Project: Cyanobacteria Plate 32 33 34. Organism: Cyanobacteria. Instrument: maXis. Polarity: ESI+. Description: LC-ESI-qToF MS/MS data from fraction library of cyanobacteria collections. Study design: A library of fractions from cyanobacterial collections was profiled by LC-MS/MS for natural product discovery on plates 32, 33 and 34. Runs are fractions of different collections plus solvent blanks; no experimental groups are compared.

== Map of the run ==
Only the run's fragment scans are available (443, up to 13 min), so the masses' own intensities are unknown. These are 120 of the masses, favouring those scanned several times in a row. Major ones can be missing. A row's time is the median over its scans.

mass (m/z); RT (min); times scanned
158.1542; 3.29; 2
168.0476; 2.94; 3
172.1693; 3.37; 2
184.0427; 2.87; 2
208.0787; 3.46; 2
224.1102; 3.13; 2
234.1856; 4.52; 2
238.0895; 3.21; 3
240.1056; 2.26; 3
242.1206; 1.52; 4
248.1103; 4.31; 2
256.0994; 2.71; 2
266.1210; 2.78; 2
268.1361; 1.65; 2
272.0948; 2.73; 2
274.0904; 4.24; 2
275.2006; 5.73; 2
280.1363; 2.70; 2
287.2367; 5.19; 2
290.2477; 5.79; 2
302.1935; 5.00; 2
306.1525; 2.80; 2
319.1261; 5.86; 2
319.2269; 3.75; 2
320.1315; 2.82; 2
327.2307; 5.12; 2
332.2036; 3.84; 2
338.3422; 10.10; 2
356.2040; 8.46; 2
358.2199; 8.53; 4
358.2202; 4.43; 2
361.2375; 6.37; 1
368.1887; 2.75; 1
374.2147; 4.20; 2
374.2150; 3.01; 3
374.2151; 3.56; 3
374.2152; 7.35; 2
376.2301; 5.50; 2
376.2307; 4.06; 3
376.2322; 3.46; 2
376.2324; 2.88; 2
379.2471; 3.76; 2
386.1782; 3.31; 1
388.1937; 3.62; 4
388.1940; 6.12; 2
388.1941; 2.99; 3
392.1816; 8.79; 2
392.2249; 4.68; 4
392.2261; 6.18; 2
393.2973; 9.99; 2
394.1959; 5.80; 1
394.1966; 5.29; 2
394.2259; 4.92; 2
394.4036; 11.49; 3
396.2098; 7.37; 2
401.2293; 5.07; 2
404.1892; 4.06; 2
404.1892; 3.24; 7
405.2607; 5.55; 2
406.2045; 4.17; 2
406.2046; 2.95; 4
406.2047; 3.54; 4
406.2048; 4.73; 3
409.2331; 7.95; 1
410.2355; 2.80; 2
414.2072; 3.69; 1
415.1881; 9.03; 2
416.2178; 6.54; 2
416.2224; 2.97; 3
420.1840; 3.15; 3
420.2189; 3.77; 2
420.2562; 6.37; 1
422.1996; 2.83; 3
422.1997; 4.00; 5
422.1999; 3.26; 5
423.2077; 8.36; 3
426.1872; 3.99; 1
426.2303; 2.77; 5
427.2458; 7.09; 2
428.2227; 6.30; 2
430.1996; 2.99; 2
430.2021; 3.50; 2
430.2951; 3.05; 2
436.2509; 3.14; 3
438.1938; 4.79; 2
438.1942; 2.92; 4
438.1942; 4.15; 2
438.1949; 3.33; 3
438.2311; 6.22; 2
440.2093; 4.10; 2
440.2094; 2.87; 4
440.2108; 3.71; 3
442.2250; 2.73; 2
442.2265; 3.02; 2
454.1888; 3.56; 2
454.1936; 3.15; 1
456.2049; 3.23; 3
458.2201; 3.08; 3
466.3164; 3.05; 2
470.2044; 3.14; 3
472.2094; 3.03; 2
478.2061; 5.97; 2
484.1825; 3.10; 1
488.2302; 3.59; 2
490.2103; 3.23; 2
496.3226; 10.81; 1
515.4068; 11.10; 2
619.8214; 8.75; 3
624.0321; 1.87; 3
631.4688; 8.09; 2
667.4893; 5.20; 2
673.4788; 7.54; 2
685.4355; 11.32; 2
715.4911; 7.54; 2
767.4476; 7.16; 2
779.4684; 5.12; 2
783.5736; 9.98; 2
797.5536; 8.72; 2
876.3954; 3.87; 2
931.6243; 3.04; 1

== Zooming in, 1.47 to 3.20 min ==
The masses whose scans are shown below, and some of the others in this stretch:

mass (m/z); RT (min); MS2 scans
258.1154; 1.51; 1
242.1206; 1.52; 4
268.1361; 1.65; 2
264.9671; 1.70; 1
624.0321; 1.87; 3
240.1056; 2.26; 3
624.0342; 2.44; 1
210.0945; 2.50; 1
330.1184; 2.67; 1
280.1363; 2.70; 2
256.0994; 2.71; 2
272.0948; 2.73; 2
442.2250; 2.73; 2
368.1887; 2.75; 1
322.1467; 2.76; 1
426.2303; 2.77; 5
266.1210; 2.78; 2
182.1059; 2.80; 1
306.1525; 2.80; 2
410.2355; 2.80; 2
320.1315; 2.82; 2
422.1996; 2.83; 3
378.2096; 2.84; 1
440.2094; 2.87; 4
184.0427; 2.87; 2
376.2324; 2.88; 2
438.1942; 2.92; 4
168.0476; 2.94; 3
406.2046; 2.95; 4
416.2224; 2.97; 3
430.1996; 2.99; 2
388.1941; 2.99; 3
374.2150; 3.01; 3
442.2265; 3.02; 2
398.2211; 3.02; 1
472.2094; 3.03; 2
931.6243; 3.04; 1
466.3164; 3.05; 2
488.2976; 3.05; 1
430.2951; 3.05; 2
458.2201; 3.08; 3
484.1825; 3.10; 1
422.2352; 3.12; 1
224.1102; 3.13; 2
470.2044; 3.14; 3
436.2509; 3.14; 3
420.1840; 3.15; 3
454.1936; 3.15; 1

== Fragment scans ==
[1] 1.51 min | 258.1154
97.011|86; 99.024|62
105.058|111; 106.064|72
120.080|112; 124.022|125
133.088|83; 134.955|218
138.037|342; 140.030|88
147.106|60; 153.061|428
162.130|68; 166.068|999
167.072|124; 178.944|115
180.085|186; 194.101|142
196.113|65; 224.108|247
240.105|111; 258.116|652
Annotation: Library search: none. Candidate ion formulas, none certain: C12H20NO3S+, score 0.29. Mass differences fit H2O to 240.105.

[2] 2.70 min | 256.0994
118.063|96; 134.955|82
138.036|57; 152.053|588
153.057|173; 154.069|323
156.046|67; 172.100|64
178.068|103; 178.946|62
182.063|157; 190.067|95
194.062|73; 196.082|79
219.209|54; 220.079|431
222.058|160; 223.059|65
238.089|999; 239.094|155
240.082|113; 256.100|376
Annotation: Ion formula C12H18NO3S+; adduct and structure open. Confidence 0.99.
Fragment ions:
256.100: precursor
240.082: C12H16O3S+•
238.089: C12H16NO2S+ loss of H2O
222.058: C11H12NO2S+
220.079: C12H14NOS+ loss of 2 H2O
194.062: C10H12NOS+ loss of C2H6O2
190.067: C11H12NS+
182.063: C9H12NOS+ loss of C3H6O2
154.069: C8H12NS+ loss of C4H6O3
138.036: C7H8NS+ loss of C5H10O3

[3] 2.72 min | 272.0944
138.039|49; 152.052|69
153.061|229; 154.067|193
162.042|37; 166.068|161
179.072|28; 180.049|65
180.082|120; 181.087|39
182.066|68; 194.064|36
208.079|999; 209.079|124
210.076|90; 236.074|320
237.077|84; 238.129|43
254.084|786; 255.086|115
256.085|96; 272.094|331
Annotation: Likely formula C12H17NO4S ([M+H]+, ion C12H18NO4S+). Confidence 0.77.
Fragment ions:
272.094: precursor
254.084: C12H16NO3S+ loss of H2O
236.074: C12H14NO2S+ loss of 2 H2O
210.076: C10H12NO4+ loss of C2H6S
208.079: C11H14NOS+ loss of CH2O2 + H2O
Candidates for C12H17NO4S [M+H]+, with the chance of each:
Nc1cc(CCCC(=O)O)sc1CCCC(=O)O, p=0.17
other, p=0.83

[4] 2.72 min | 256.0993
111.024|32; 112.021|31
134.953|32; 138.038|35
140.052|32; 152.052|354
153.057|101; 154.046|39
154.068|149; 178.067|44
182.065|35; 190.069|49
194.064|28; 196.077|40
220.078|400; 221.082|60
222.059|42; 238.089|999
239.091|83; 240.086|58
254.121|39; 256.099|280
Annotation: Ion formula C12H18NO3S+; adduct and structure open. Confidence 0.99.
Fragment ions:
256.099: precursor
238.089: C12H16NO2S+ loss of H2O
222.059: C11H12NO2S+
220.078: C12H14NOS+ loss of 2 H2O
190.069: C11H12NS+
154.068: C8H12NS+ loss of C4H6O3

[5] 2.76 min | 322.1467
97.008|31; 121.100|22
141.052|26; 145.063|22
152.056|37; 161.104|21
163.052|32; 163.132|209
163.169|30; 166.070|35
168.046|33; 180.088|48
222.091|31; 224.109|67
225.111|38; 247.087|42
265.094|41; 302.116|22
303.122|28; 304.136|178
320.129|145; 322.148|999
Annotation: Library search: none. No confident formula. Mass differences fit H2O to 304.136. Low-mass fragments fit 163.132 C8H19O3+.

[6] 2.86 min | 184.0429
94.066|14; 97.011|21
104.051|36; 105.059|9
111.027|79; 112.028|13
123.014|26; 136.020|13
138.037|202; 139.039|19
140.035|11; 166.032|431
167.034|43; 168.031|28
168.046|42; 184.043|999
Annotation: Likely formula C8H9NO2S ([M+H]+, ion C8H10NO2S+). Confidence 0.91.
Fragment ions:
184.043: precursor
166.032: C8H8NOS+ loss of H2O
138.037: C7H8NS+ loss of CH2O2
111.027: C6H7S+ loss of C2H3NO2
97.011: C5H5S+ loss of C3H5NO2

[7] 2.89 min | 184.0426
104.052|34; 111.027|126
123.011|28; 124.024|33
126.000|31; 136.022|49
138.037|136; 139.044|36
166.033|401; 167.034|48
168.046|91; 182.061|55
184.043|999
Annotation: Likely formula C8H9NO2S ([M+H]+, ion C8H10NO2S+). Confidence 0.91.
Fragment ions:
184.043: precursor
166.033: C8H8NOS+ loss of H2O
138.037: C7H8NS+ loss of CH2O2
136.022: C7H6NS+ loss of CH4O2
126.000: C5H4NOS+ loss of C3H6O
111.027: C6H7S+ loss of C2H3NO2

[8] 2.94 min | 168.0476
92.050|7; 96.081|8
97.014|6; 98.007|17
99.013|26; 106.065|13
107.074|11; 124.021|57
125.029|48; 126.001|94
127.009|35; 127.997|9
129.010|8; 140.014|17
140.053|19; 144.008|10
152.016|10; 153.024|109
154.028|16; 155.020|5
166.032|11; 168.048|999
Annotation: Ion formula C8H10NOS+; adduct and structure open. Confidence 1.00. Likely class: Azoles.
Fragment ions:
168.048: precursor
153.024: C7H7NOS+•
152.016: C7H6NOS+ loss of CH4
127.009: C5H5NOS+•
126.001: C5H4NOS+ loss of C3H6
125.029: C6H7NS+•
124.021: C6H6NS+ loss of C2H4O
107.074: C7H9N+•
106.065: C7H8N+ loss of CH2OS
96.081: C6H10N+ loss of C2OS
92.050: C6H6N+ loss of C2H4OS

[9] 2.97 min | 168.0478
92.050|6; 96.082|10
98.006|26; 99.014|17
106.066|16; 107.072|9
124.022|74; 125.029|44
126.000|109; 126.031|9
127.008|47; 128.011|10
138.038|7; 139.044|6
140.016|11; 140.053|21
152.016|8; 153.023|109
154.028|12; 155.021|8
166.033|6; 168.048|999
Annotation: Ion formula C8H10NOS+; adduct and structure open. Confidence 1.00.
Fragment ions:
168.048: precursor
153.023: C7H7NOS+•
152.016: C7H6NOS+ loss of CH4
140.016: C6H6NOS+ loss of C2H4
127.008: C5H5NOS+•
126.000: C5H4NOS+ loss of C3H6
125.029: C6H7NS+•
124.022: C6H6NS+ loss of C2H4O
106.066: C7H8N+ loss of CH2OS
98.006: C4H4NS+ loss of C4H6O
96.082: C6H10N+ loss of C2OS
92.050: C6H6N+ loss of C2H4OS

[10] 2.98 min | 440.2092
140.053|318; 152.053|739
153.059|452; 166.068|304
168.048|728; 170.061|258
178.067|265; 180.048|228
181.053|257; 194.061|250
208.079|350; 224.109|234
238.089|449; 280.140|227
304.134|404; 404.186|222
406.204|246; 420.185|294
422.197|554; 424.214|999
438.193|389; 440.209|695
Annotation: Tentative composition C22H34NO6S+. Confidence 0.56.
Fragment ions:
440.209: precursor
422.197: C22H32NO5S+ loss of H2O
238.089: C12H16NO2S+
224.109: C12H18NOS+
208.079: C11H14NOS+
181.053: C6H13O4S+
180.048: C9H10NOS+
168.048: C8H10NOS+

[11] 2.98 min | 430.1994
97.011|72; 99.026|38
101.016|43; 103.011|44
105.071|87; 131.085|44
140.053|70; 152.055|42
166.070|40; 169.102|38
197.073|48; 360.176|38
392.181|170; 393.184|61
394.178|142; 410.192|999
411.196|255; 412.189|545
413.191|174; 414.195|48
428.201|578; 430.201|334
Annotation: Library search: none. No confident formula. Mass differences fit H2O to 412.189, HF to 410.192, 2 H2O to 394.178.

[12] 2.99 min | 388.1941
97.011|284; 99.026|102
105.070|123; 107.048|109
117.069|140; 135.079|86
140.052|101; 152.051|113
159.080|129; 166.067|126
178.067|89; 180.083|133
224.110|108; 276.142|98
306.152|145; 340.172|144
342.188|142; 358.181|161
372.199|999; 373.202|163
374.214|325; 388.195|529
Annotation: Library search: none. No confident formula. Mass differences fit CH2O2 to 342.188. Low-mass fragments fit 105.070 C8H9+.

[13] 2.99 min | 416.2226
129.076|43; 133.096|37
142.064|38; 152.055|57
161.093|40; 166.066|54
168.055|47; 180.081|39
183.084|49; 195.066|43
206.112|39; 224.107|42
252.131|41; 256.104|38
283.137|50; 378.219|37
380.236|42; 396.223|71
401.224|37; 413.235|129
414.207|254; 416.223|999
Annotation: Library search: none. No confident formula. Low-mass fragments fit 142.064 C10H8N+, 133.096 C5H13N2O2+.

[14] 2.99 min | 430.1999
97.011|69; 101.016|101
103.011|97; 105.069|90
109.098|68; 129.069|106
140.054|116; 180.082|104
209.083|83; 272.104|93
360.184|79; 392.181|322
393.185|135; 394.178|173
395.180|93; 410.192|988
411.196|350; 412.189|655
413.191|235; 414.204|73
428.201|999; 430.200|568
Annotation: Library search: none. No confident formula. Mass differences fit H2O to 412.189, HF to 410.192, 2 H2O to 394.178. Low-mass fragments fit 129.069 C10H9+.

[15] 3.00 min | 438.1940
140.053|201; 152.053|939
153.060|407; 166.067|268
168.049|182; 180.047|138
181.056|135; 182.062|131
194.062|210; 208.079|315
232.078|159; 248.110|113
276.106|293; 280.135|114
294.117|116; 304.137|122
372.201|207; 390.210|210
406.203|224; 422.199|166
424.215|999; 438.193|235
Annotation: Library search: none. No confident formula.

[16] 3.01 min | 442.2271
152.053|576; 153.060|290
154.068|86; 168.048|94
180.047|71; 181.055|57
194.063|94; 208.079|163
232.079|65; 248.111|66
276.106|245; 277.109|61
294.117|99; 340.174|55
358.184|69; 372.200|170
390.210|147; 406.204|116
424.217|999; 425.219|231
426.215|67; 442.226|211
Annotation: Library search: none. Candidate ion formulas, none certain: C22H36NO6S+, score 0.48. Mass differences fit H2O to 424.217, 2 H2O to 406.204.

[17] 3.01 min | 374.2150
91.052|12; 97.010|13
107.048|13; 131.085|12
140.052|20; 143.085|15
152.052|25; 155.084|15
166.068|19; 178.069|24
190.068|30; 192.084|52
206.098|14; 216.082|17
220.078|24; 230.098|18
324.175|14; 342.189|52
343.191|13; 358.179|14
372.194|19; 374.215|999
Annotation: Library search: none. Candidate ion formulas, none certain: C22H32NO2S+, score 0.28. Mass differences fit CH4O to 342.189. Low-mass fragments fit 131.085 C10H11+.

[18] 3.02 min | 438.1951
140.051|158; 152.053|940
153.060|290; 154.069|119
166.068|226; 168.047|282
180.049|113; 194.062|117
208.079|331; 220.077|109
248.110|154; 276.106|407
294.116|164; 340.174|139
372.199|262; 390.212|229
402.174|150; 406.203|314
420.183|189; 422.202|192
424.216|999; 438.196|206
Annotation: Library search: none. No confident formula. Mass differences fit H2O to 420.183, 2 H2O to 402.174.

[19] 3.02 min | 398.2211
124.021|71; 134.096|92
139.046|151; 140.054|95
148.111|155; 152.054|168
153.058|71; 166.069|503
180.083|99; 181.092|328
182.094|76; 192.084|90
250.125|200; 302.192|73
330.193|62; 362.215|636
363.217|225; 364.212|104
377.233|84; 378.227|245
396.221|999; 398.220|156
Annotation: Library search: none. No confident formula. Low-mass fragments fit 148.111 C10H14N+.

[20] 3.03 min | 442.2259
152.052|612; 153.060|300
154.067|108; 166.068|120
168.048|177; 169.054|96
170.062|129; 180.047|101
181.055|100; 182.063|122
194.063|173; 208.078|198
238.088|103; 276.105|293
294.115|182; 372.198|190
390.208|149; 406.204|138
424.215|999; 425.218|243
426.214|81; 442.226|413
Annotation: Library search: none. No confident formula. Mass differences fit H2O to 424.215, 2 H2O to 406.204.

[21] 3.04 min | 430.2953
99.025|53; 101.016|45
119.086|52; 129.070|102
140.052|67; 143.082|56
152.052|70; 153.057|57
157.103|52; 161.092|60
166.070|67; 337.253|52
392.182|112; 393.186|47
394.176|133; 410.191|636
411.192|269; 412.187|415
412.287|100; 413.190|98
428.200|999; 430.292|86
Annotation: Tentative composition C26H40NO4+. This scan alone may not settle the call. Some main peaks are unassigned, so the spectrum may be mixed.

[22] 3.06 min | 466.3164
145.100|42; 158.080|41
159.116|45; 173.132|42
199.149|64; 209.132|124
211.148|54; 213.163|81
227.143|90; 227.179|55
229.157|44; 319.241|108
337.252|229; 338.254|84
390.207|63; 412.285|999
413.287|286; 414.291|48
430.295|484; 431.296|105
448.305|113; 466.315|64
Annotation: Neutral formula C26H43NO6 ([M+H]+); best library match glycocholic acid, SMILES CC(CCC(=O)NCC(=O)O)C1CCC2C3C(O)CC4CC(O)CCC4(C)C3CC(O)C12C. Class: Steroids and steroid derivatives.
Fragment ions:
466.315: precursor
448.305: C26H42NO5+ loss of H2O
430.295: C26H40NO4+ loss of 2 H2O
412.285: C26H38NO3+ loss of 3 H2O
337.252: C24H33O+
319.241: C24H31+
229.157: C16H21O+
227.179: C17H23+
227.143: C16H19O+
213.163: C16H21+
211.148: C16H19+
209.132: C16H17+
199.149: C15H19+
173.132: C13H17+

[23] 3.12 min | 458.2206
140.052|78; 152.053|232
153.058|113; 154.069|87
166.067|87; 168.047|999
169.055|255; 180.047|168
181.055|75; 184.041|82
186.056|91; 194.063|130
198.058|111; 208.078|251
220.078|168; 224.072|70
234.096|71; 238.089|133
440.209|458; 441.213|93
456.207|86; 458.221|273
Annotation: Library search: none. Candidate ion formulas, none certain: C22H36NO7S+, score 0.43. Mass differences fit H2O to 440.209.

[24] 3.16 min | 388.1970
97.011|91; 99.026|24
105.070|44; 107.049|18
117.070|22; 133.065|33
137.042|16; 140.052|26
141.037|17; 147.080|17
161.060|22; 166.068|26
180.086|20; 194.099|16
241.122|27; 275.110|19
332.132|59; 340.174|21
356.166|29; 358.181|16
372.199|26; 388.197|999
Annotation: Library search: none. No confident formula. Mass differences fit C4H8 to 332.132. Low-mass fragments fit 117.070 C9H9+, 105.070 C8H9+.

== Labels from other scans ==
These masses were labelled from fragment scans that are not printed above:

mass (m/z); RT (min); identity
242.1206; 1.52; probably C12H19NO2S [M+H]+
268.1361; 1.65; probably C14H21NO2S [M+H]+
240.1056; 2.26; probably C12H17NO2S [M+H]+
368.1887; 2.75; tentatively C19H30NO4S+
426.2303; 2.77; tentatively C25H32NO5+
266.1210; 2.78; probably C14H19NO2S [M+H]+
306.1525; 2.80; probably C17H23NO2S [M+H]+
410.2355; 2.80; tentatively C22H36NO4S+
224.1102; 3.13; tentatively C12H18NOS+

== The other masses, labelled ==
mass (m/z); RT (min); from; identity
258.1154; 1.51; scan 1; not assigned
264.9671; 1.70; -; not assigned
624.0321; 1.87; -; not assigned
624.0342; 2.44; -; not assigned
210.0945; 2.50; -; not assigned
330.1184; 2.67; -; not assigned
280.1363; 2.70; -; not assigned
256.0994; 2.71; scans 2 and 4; C12H18NO3S+
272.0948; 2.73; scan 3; probably C12H17NO4S [M+H]+
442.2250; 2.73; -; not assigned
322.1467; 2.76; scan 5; not assigned
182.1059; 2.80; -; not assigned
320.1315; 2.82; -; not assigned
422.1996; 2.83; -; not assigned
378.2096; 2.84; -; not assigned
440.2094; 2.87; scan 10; tentatively C22H34NO6S+
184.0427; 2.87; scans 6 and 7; probably C8H9NO2S [M+H]+
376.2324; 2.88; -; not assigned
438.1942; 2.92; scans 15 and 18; not assigned
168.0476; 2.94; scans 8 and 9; C8H10NOS+
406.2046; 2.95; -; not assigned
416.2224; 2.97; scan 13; not assigned
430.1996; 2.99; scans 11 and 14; not assigned
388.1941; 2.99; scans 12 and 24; not assigned
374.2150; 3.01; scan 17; not assigned
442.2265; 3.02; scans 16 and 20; not assigned
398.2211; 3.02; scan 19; not assigned
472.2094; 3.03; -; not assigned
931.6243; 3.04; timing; probably [2M+H]+ of the molecule that gives 466.3164 (putatively glycocholic acid)
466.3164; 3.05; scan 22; putatively glycocholic acid, C26H43NO6 [M+H]+
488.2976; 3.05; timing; probably [M+Na]+ of the molecule that gives 466.3164 (putatively glycocholic acid)
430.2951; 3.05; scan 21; tentatively C26H40NO4+ (the spectrum may be mixed)
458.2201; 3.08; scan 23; not assigned
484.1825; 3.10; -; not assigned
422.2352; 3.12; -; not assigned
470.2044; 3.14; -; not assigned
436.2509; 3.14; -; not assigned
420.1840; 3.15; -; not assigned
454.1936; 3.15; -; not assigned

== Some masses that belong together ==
- At 3.05 min, 3 masses probably come from one molecule, putatively glycocholic acid (C26H43NO6): 466.3164 [M+H]+, 488.2976 [M+Na]+ and 931.6243 [2M+H]+.